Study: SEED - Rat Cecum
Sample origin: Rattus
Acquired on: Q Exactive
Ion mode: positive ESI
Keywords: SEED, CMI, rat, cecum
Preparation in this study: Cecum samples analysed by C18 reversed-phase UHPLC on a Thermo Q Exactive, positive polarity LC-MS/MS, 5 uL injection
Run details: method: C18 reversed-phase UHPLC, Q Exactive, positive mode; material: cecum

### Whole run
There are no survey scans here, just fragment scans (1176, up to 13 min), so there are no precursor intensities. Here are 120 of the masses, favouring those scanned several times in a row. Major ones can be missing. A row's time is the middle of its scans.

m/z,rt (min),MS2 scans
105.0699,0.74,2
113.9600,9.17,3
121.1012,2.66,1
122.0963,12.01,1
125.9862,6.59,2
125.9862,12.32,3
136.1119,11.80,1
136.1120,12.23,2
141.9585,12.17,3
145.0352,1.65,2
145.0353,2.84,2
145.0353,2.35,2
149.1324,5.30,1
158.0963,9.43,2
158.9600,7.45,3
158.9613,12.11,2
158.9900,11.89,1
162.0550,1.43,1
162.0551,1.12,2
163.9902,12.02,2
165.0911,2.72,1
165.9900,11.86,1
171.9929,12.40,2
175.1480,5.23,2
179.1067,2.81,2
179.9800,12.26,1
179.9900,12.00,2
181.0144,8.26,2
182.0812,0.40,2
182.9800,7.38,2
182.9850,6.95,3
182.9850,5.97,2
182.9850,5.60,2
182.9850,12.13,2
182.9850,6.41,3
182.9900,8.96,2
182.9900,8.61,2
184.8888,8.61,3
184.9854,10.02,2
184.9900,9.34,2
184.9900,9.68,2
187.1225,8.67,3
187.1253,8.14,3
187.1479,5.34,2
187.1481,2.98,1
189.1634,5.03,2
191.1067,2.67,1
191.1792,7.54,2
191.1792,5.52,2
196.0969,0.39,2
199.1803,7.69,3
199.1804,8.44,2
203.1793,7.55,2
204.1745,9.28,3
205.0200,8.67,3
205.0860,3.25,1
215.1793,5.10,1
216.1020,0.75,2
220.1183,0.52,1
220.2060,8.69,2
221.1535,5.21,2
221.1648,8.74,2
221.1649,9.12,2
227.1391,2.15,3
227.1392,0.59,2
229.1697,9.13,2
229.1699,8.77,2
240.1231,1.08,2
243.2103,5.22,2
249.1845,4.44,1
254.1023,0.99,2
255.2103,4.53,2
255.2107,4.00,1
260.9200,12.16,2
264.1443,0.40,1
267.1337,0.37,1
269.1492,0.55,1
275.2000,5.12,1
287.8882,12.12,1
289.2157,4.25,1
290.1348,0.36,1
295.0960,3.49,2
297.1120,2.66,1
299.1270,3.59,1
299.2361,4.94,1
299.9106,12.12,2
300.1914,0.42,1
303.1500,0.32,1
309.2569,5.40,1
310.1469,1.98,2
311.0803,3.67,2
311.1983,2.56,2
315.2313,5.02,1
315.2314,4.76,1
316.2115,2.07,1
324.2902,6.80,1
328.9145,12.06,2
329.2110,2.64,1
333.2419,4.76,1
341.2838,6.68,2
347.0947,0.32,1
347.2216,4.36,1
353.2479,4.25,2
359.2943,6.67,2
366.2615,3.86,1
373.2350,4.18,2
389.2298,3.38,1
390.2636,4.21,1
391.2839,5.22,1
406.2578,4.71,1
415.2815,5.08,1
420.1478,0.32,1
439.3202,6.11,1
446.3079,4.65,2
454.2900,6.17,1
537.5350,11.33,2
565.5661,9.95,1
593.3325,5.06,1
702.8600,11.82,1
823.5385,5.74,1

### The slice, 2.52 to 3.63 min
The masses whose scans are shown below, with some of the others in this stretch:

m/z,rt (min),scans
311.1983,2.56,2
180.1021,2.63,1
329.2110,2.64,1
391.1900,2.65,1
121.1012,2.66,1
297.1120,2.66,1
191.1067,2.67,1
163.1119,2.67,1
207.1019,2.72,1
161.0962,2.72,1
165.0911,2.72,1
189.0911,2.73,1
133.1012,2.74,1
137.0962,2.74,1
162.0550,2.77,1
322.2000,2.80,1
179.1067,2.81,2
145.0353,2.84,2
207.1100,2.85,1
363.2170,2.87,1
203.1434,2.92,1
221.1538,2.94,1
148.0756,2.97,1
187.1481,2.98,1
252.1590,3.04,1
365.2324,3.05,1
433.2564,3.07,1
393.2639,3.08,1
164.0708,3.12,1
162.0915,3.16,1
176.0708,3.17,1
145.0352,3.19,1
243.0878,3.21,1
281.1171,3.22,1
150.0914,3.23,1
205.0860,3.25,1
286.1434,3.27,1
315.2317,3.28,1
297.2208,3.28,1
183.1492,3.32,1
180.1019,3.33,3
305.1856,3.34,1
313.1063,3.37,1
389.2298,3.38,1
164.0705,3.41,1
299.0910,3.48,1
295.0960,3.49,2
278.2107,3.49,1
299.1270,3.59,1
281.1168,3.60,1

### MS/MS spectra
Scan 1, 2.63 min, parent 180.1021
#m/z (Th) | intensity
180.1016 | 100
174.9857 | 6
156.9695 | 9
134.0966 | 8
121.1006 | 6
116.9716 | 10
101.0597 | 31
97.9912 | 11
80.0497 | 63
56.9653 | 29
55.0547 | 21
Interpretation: Composition C10H14NO2+; not identified further. (p = 1.00).
Possible structures for C10H14NO2 [M]+ (probability): carboxybutylpyridinium, O=C(O)CCCC[n+]1ccccc1 29% | other 71%
Peak formulas, by exact mass: m/z 180.1016 C10H14NO2+ (precursor) | m/z 134.0966 C9H12N+ loss of CH2O2 | m/z 121.1006 C9H13+ loss of CHNO2 | m/z 101.0597 C5H9O2+ loss of C5H5N | m/z 80.0497 C5H6N+ | m/z 55.0547 C4H7+

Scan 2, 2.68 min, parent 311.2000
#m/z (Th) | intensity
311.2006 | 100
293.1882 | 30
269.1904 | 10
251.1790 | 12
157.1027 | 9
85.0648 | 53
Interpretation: Composition C21H27O2+; not identified further. (p = 0.99).
Possible structures (probability): CC(=O)C1CCC2=C3C=CC4=CC(=O)CCC4(C)C3CCC21C as [M+H]+ 12% | CC(=O)C1CCC2C3C=CC4=CC(=O)CCC4(C)C3C(O)CC12C as [M+H-H2O]+ 5% | other 83%
Peak formulas, by exact mass: m/z 311.2006 C21H27O2+ (precursor) | m/z 269.1904 C19H25O+ loss of C2H2O | m/z 251.1790 C19H23+ loss of C2H4O2 | m/z 85.0648 C5H9O+

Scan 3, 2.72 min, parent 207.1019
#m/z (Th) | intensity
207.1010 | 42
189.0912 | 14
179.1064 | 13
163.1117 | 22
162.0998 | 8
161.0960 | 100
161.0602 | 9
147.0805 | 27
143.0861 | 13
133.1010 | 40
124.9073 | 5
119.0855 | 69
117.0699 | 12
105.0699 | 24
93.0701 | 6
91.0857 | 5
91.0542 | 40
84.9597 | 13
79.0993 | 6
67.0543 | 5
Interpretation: Composition C12H15O3+; not identified further. (p = 1.00).
Peak formulas, by exact mass: m/z 207.1010 C12H15O3+ (precursor) | m/z 189.0912 C12H13O2+ loss of H2O | m/z 179.1064 C11H15O2+ loss of CO | m/z 163.1117 C11H15O+ loss of CO2 | m/z 161.0960 C11H13O+ loss of CH2O2 | m/z 161.0602 C10H9O2+ loss of C2H6O | m/z 147.0805 C10H11O+ loss of C2H4O2 | m/z 143.0861 C11H11+ loss of CH2O2 + H2O | m/z 133.1010 C10H13+ loss of C2H2O3 | m/z 119.0855 C9H11+ loss of C3H4O3 | m/z 117.0699 C9H9+ loss of C3H6O3 | m/z 105.0699 C8H9+ | m/z 93.0701 C7H9+ | m/z 91.0542 C7H7+ | m/z 67.0543 C5H7+

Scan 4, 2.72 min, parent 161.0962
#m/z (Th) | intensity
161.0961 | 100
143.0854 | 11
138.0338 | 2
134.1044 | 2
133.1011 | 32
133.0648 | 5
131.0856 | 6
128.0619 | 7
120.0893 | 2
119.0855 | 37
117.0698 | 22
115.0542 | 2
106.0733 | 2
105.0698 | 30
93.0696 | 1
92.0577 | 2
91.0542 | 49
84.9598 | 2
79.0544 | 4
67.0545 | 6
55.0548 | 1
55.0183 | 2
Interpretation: Composition C11H13O+; not identified further. (p = 1.00).
Peak formulas, by exact mass: m/z 161.0961 C11H13O+ (precursor) | m/z 143.0854 C11H11+ loss of H2O | m/z 133.1011 C10H13+ loss of CO | m/z 133.0648 C9H9O+ loss of C2H4 | m/z 131.0856 C10H11+ loss of CH2O | m/z 128.0619 C10H8+• | m/z 119.0855 C9H11+ loss of C2H2O | m/z 117.0698 C9H9+ loss of C2H4O | m/z 115.0542 C9H7+ loss of C2H6O | m/z 105.0698 C8H9+ loss of C3H4O | m/z 91.0542 C7H7+ loss of C4H6O | m/z 79.0544 C6H7+ loss of C5H6O | m/z 67.0545 C5H7+ loss of C6H6O | m/z 55.0183 C3H3O+

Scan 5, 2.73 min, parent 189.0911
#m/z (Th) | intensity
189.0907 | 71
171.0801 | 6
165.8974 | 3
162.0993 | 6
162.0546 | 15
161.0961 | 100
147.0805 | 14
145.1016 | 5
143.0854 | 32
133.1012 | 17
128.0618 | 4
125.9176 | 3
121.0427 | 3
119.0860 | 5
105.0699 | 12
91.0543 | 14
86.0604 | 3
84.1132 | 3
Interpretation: Composition C12H13O2+; not identified further. (p = 1.00).
Peak formulas, by exact mass: m/z 189.0907 C12H13O2+ (precursor) | m/z 171.0801 C12H11O+ loss of H2O | m/z 161.0961 C11H13O+ loss of CO | m/z 147.0805 C10H11O+ loss of C2H2O | m/z 145.1016 C11H13+ loss of CO2 | m/z 143.0854 C11H11+ loss of CH2O2 | m/z 133.1012 C10H13+ loss of C2O2 | m/z 119.0860 C9H11+ loss of C3H2O2 | m/z 105.0699 C8H9+ loss of C4H4O2 | m/z 91.0543 C7H7+ loss of C5H6O2

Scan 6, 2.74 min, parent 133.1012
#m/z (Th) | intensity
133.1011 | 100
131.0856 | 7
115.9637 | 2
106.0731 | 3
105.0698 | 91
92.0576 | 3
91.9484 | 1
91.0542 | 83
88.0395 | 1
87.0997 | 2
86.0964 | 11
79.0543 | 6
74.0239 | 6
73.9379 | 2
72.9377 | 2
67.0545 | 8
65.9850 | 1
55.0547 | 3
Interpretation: Formula only (level 4): ion C10H13+; adduct uncertain.
Peak formulas, by exact mass: m/z 133.1011 C10H13+ (precursor) | m/z 105.0698 C8H9+ loss of C2H4 | m/z 91.0542 C7H7+ loss of C3H6 | m/z 79.0543 C6H7+ loss of C4H6 | m/z 67.0545 C5H7+ loss of C5H6

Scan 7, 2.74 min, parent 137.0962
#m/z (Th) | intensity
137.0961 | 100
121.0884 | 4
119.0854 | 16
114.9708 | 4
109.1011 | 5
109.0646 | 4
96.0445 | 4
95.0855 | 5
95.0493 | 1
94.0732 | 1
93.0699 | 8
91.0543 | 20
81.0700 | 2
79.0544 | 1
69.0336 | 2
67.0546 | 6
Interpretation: Composition C9H13O+; not identified further. (p = 1.00).
Peak formulas, by exact mass: m/z 137.0961 C9H13O+ (precursor) | m/z 119.0854 C9H11+ loss of H2O | m/z 109.1011 C8H13+ loss of CO | m/z 109.0646 C7H9O+ loss of C2H4 | m/z 95.0855 C7H11+ loss of C2H2O | m/z 95.0493 C6H7O+ loss of C3H6 | m/z 93.0699 C7H9+ loss of C2H4O | m/z 91.0543 C7H7+ loss of C2H6O | m/z 81.0700 C6H9+ loss of C3H4O | m/z 79.0544 C6H7+ loss of C3H6O | m/z 69.0336 C4H5O+ loss of C5H8 | m/z 67.0546 C5H7+ loss of C4H6O

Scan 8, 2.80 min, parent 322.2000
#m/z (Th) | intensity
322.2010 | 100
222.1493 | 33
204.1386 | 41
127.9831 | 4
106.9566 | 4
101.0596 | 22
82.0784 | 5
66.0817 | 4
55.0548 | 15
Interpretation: Composition C18H28NO4+; not identified further. (p = 1.00).
Peak formulas, by exact mass: m/z 322.2010 C18H28NO4+ (precursor) | m/z 222.1493 C13H20NO2+ | m/z 204.1386 C13H18NO+ | m/z 101.0596 C5H9O2+ | m/z 55.0548 C4H7+

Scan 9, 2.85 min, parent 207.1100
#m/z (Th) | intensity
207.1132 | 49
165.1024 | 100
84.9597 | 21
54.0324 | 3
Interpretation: Composition C9H16N2NaO2+; not identified further. Another ion of the same compound would help confirm this. (p = 0.94).
Peak formulas, by exact mass: m/z 165.1024 C9H13N2O+

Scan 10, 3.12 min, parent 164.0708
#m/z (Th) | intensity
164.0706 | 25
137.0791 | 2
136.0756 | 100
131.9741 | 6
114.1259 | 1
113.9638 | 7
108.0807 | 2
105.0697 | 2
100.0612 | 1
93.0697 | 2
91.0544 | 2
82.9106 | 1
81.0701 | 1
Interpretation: Composition C9H10NO2+; not identified further. (p = 0.98).
Possible structures for C9H11NO3 [M+H-H2O]+ (probability): Tyrosine, NC(Cc1ccc(O)cc1)C(=O)O 15% | 2-(2-imino-6-oxocyclohexylidene)propanoic acid, CC(C(=O)O)=C1C(=N)CCCC1=O 5% | CC(=O)c1c(CO)cnc(C)c1O 4% | 3-Hydroxyphenylalanine, NC(Cc1cccc(O)c1)C(=O)O 3% | other 73%
Peak formulas, by exact mass: m/z 164.0706 C9H10NO2+ (precursor) | m/z 136.0756 C8H10NO+ loss of CO

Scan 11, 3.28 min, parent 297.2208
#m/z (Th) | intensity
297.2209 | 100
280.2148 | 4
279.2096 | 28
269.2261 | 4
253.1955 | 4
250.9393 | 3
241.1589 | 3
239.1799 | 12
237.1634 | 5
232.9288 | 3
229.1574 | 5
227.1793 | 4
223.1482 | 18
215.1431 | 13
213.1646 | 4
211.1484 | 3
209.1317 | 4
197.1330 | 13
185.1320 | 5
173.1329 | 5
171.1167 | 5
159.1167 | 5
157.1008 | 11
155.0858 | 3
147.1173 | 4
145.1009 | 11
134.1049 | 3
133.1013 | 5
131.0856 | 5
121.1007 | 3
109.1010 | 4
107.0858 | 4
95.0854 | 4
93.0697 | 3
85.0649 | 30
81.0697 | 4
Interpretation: Composition C21H29O+; not identified further. (p = 0.96).
Peak formulas, by exact mass: m/z 297.2209 C21H29O+ (precursor) | m/z 269.2261 C20H29+ loss of CO | m/z 253.1955 C19H25+ loss of C2H4O | m/z 241.1589 C17H21O+ loss of C4H8 | m/z 239.1799 C18H23+ loss of C3H6O | m/z 237.1634 C18H21+ loss of C3H8O | m/z 227.1793 C17H23+ loss of C4H6O | m/z 223.1482 C17H19+ loss of C4H10O | m/z 215.1431 C15H19O+ loss of C6H10 | m/z 213.1646 C16H21+ loss of C5H8O | m/z 211.1484 C16H19+ loss of C5H10O | m/z 209.1317 C16H17+ loss of C5H12O | m/z 197.1330 C15H17+ | m/z 185.1320 C14H17+ | m/z 173.1329 C13H17+ | m/z 171.1167 C13H15+ | m/z 159.1167 C12H15+ | m/z 157.1008 C12H13+ | m/z 155.0858 C12H11+ | m/z 147.1173 C11H15+ | m/z 145.1009 C11H13+ | m/z 133.1013 C10H13+ | m/z 131.0856 C10H11+ | m/z 121.1007 C9H13+ | m/z 109.1010 C8H13+ | m/z 107.0858 C8H11+ | m/z 95.0854 C7H11+ | m/z 93.0697 C7H9+ | m/z 85.0649 C5H9O+ | m/z 81.0697 C6H9+

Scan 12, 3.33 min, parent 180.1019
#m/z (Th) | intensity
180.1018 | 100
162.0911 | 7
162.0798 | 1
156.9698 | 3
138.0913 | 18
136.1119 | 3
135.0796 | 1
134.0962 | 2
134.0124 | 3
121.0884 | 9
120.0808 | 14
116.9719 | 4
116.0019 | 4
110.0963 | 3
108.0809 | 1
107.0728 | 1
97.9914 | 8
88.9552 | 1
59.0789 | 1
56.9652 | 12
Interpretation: Composition C10H14NO2+; not identified further. (p = 0.99).
Peak formulas, by exact mass: m/z 180.1018 C10H14NO2+ (precursor) | m/z 162.0911 C10H12NO+ loss of H2O | m/z 138.0913 C8H12NO+ loss of C2H2O | m/z 136.1119 C9H14N+ loss of CO2 | m/z 135.0796 C9H11O+ loss of CH3NO | m/z 134.0962 C9H12N+ loss of CH2O2 | m/z 121.0884 C8H11N+• | m/z 120.0808 C8H10N+ loss of C2H4O2 | m/z 110.0963 C7H12N+ loss of C3H2O2 | m/z 108.0809 C7H10N+ loss of C3H4O2

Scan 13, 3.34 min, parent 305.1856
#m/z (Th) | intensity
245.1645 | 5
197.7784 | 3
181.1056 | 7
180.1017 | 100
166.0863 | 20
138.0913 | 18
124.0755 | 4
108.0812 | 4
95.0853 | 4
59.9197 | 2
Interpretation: Composition C17H25N2O3+; not identified further. (p = 0.98).
Peak formulas, by exact mass: m/z 245.1645 C15H21N2O+ loss of C2H4O2 | m/z 180.1017 C10H14NO2+ | m/z 166.0863 C9H12NO2+ | m/z 138.0913 C8H12NO+

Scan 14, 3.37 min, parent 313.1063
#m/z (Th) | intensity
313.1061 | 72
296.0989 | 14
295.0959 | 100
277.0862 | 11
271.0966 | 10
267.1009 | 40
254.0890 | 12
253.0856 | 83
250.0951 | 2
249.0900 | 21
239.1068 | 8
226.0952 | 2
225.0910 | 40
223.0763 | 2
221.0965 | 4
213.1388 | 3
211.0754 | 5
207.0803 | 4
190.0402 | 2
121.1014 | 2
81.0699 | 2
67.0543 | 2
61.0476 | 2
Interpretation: Ion C18H17O5+, likely [M+H]+ of C18H16O5; structure open. (p = 0.90).
Peak formulas, by exact mass: m/z 313.1061 C18H17O5+ (precursor) | m/z 295.0959 C18H15O4+ loss of H2O | m/z 277.0862 C18H13O3+ loss of 2 H2O | m/z 271.0966 C16H15O4+ loss of C2H2O | m/z 267.1009 C17H15O3+ loss of CH2O2 | m/z 253.0856 C16H13O3+ loss of C2H4O2 | m/z 239.1068 C16H15O2+ loss of C2H2O3 | m/z 225.0910 C15H13O2+ loss of C3H4O3 | m/z 211.0754 C14H11O2+

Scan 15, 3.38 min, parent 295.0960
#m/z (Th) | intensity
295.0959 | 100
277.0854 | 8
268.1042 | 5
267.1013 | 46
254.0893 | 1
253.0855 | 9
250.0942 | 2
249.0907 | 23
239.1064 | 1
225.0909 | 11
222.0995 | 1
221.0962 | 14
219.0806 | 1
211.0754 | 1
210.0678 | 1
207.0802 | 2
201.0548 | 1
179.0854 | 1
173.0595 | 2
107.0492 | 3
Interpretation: Composition C18H15O4+; not identified further. (p = 1.00).
Peak formulas, by exact mass: m/z 295.0959 C18H15O4+ (precursor) | m/z 277.0854 C18H13O3+ loss of H2O | m/z 267.1013 C17H15O3+ loss of CO | m/z 253.0855 C16H13O3+ loss of C2H2O | m/z 249.0907 C17H13O2+ loss of CH2O2 | m/z 225.0909 C15H13O2+ loss of C3H2O2 | m/z 221.0962 C16H13O+ loss of C2H2O3 | m/z 207.0802 C15H11O+ loss of C3H4O3 | m/z 107.0492 C7H7O+

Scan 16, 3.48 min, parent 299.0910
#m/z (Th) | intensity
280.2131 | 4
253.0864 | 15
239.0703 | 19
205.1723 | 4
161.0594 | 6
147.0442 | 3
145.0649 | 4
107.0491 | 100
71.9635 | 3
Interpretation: Composition C17H15O5+; not identified further. (p = 1.00).
Peak formulas, by exact mass: m/z 253.0864 C16H13O3+ loss of CH2O2 | m/z 239.0703 C15H11O3+ loss of C2H4O2 | m/z 161.0594 C10H9O2+ | m/z 107.0491 C7H7O+

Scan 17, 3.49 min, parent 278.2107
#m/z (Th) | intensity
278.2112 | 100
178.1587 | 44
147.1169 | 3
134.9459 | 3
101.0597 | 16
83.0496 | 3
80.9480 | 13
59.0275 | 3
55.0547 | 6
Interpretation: Composition C17H28NO2+; not identified further. (p = 1.00).
Peak formulas, by exact mass: m/z 278.2112 C17H28NO2+ (precursor) | m/z 178.1587 C12H20N+ | m/z 147.1169 C11H15+ | m/z 101.0597 C5H9O2+ | m/z 83.0496 C5H7O+ | m/z 55.0547 C4H7+

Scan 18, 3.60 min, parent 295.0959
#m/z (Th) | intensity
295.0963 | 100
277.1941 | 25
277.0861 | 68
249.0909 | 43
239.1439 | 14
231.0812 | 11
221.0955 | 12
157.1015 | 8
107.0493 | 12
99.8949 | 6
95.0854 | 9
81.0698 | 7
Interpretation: Composition C18H15O4+; not identified further. (p = 0.99).
Peak formulas, by exact mass: m/z 295.0963 C18H15O4+ (precursor) | m/z 277.0861 C18H13O3+ loss of H2O | m/z 249.0909 C17H13O2+ loss of CH2O2 | m/z 231.0812 C17H11O+ loss of CH2O2 + H2O | m/z 221.0955 C16H13O+ loss of C2H2O3 | m/z 107.0493 C7H7O+ | m/z 81.0698 C6H9+

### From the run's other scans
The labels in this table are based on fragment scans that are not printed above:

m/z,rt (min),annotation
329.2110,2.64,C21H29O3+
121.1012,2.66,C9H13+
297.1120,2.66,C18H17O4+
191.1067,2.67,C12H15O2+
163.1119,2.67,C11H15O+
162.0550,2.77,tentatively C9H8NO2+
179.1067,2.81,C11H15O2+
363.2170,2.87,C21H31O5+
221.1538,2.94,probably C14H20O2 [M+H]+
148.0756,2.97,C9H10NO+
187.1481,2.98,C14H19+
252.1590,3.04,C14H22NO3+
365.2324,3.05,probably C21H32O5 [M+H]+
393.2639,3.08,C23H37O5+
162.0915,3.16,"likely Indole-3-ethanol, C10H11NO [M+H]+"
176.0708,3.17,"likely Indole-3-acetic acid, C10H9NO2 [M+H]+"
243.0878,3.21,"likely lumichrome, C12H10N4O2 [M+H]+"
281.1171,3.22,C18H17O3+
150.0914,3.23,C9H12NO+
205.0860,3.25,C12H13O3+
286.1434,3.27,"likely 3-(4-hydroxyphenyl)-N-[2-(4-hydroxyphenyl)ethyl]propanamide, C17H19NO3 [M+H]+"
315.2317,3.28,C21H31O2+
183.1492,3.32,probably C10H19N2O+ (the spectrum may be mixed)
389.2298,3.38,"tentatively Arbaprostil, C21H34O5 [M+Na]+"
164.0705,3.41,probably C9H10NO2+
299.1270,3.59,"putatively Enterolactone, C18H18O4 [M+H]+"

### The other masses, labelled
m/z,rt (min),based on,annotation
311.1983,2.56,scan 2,C21H27O2+
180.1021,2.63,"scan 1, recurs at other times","C10H14NO2+ (perhaps background, or a peak's tail)"
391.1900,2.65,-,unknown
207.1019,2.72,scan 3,C12H15O3+
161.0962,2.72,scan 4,C11H13O+
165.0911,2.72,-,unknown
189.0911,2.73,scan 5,C12H13O2+
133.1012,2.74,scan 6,C10H13+
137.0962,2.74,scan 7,C9H13O+
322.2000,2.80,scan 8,C18H28NO4+
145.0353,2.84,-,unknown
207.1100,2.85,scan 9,probably C9H16N2NaO2+
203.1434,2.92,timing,probably [M+H-H2O]+ of the molecule that gives 221.1538 (C14H20O2)
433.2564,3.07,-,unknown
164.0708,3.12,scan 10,C9H10NO2+
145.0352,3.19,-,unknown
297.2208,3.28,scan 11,C21H29O+
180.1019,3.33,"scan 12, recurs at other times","C10H14NO2+ (perhaps background, or a peak's tail)"
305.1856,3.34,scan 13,C17H25N2O3+
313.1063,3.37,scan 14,probably C18H16O5 [M+H]+
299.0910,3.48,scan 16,C17H15O5+
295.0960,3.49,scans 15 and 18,C18H15O4+
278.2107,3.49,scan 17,C17H28NO2+
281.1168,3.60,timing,probably [M+H-H2O]+ of the molecule that gives 299.1270 (putatively Enterolactone)

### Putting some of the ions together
- At 2.94 min, 2 masses probably come from one molecule, C14H20O2: 221.1538 [M+H]+ and 203.1434 [M+H-H2O]+.
- At 3.59 min, 2 masses probably come from one molecule, putatively Enterolactone (C18H18O4): 299.1270 [M+H]+ and 281.1168 [M+H-H2O]+.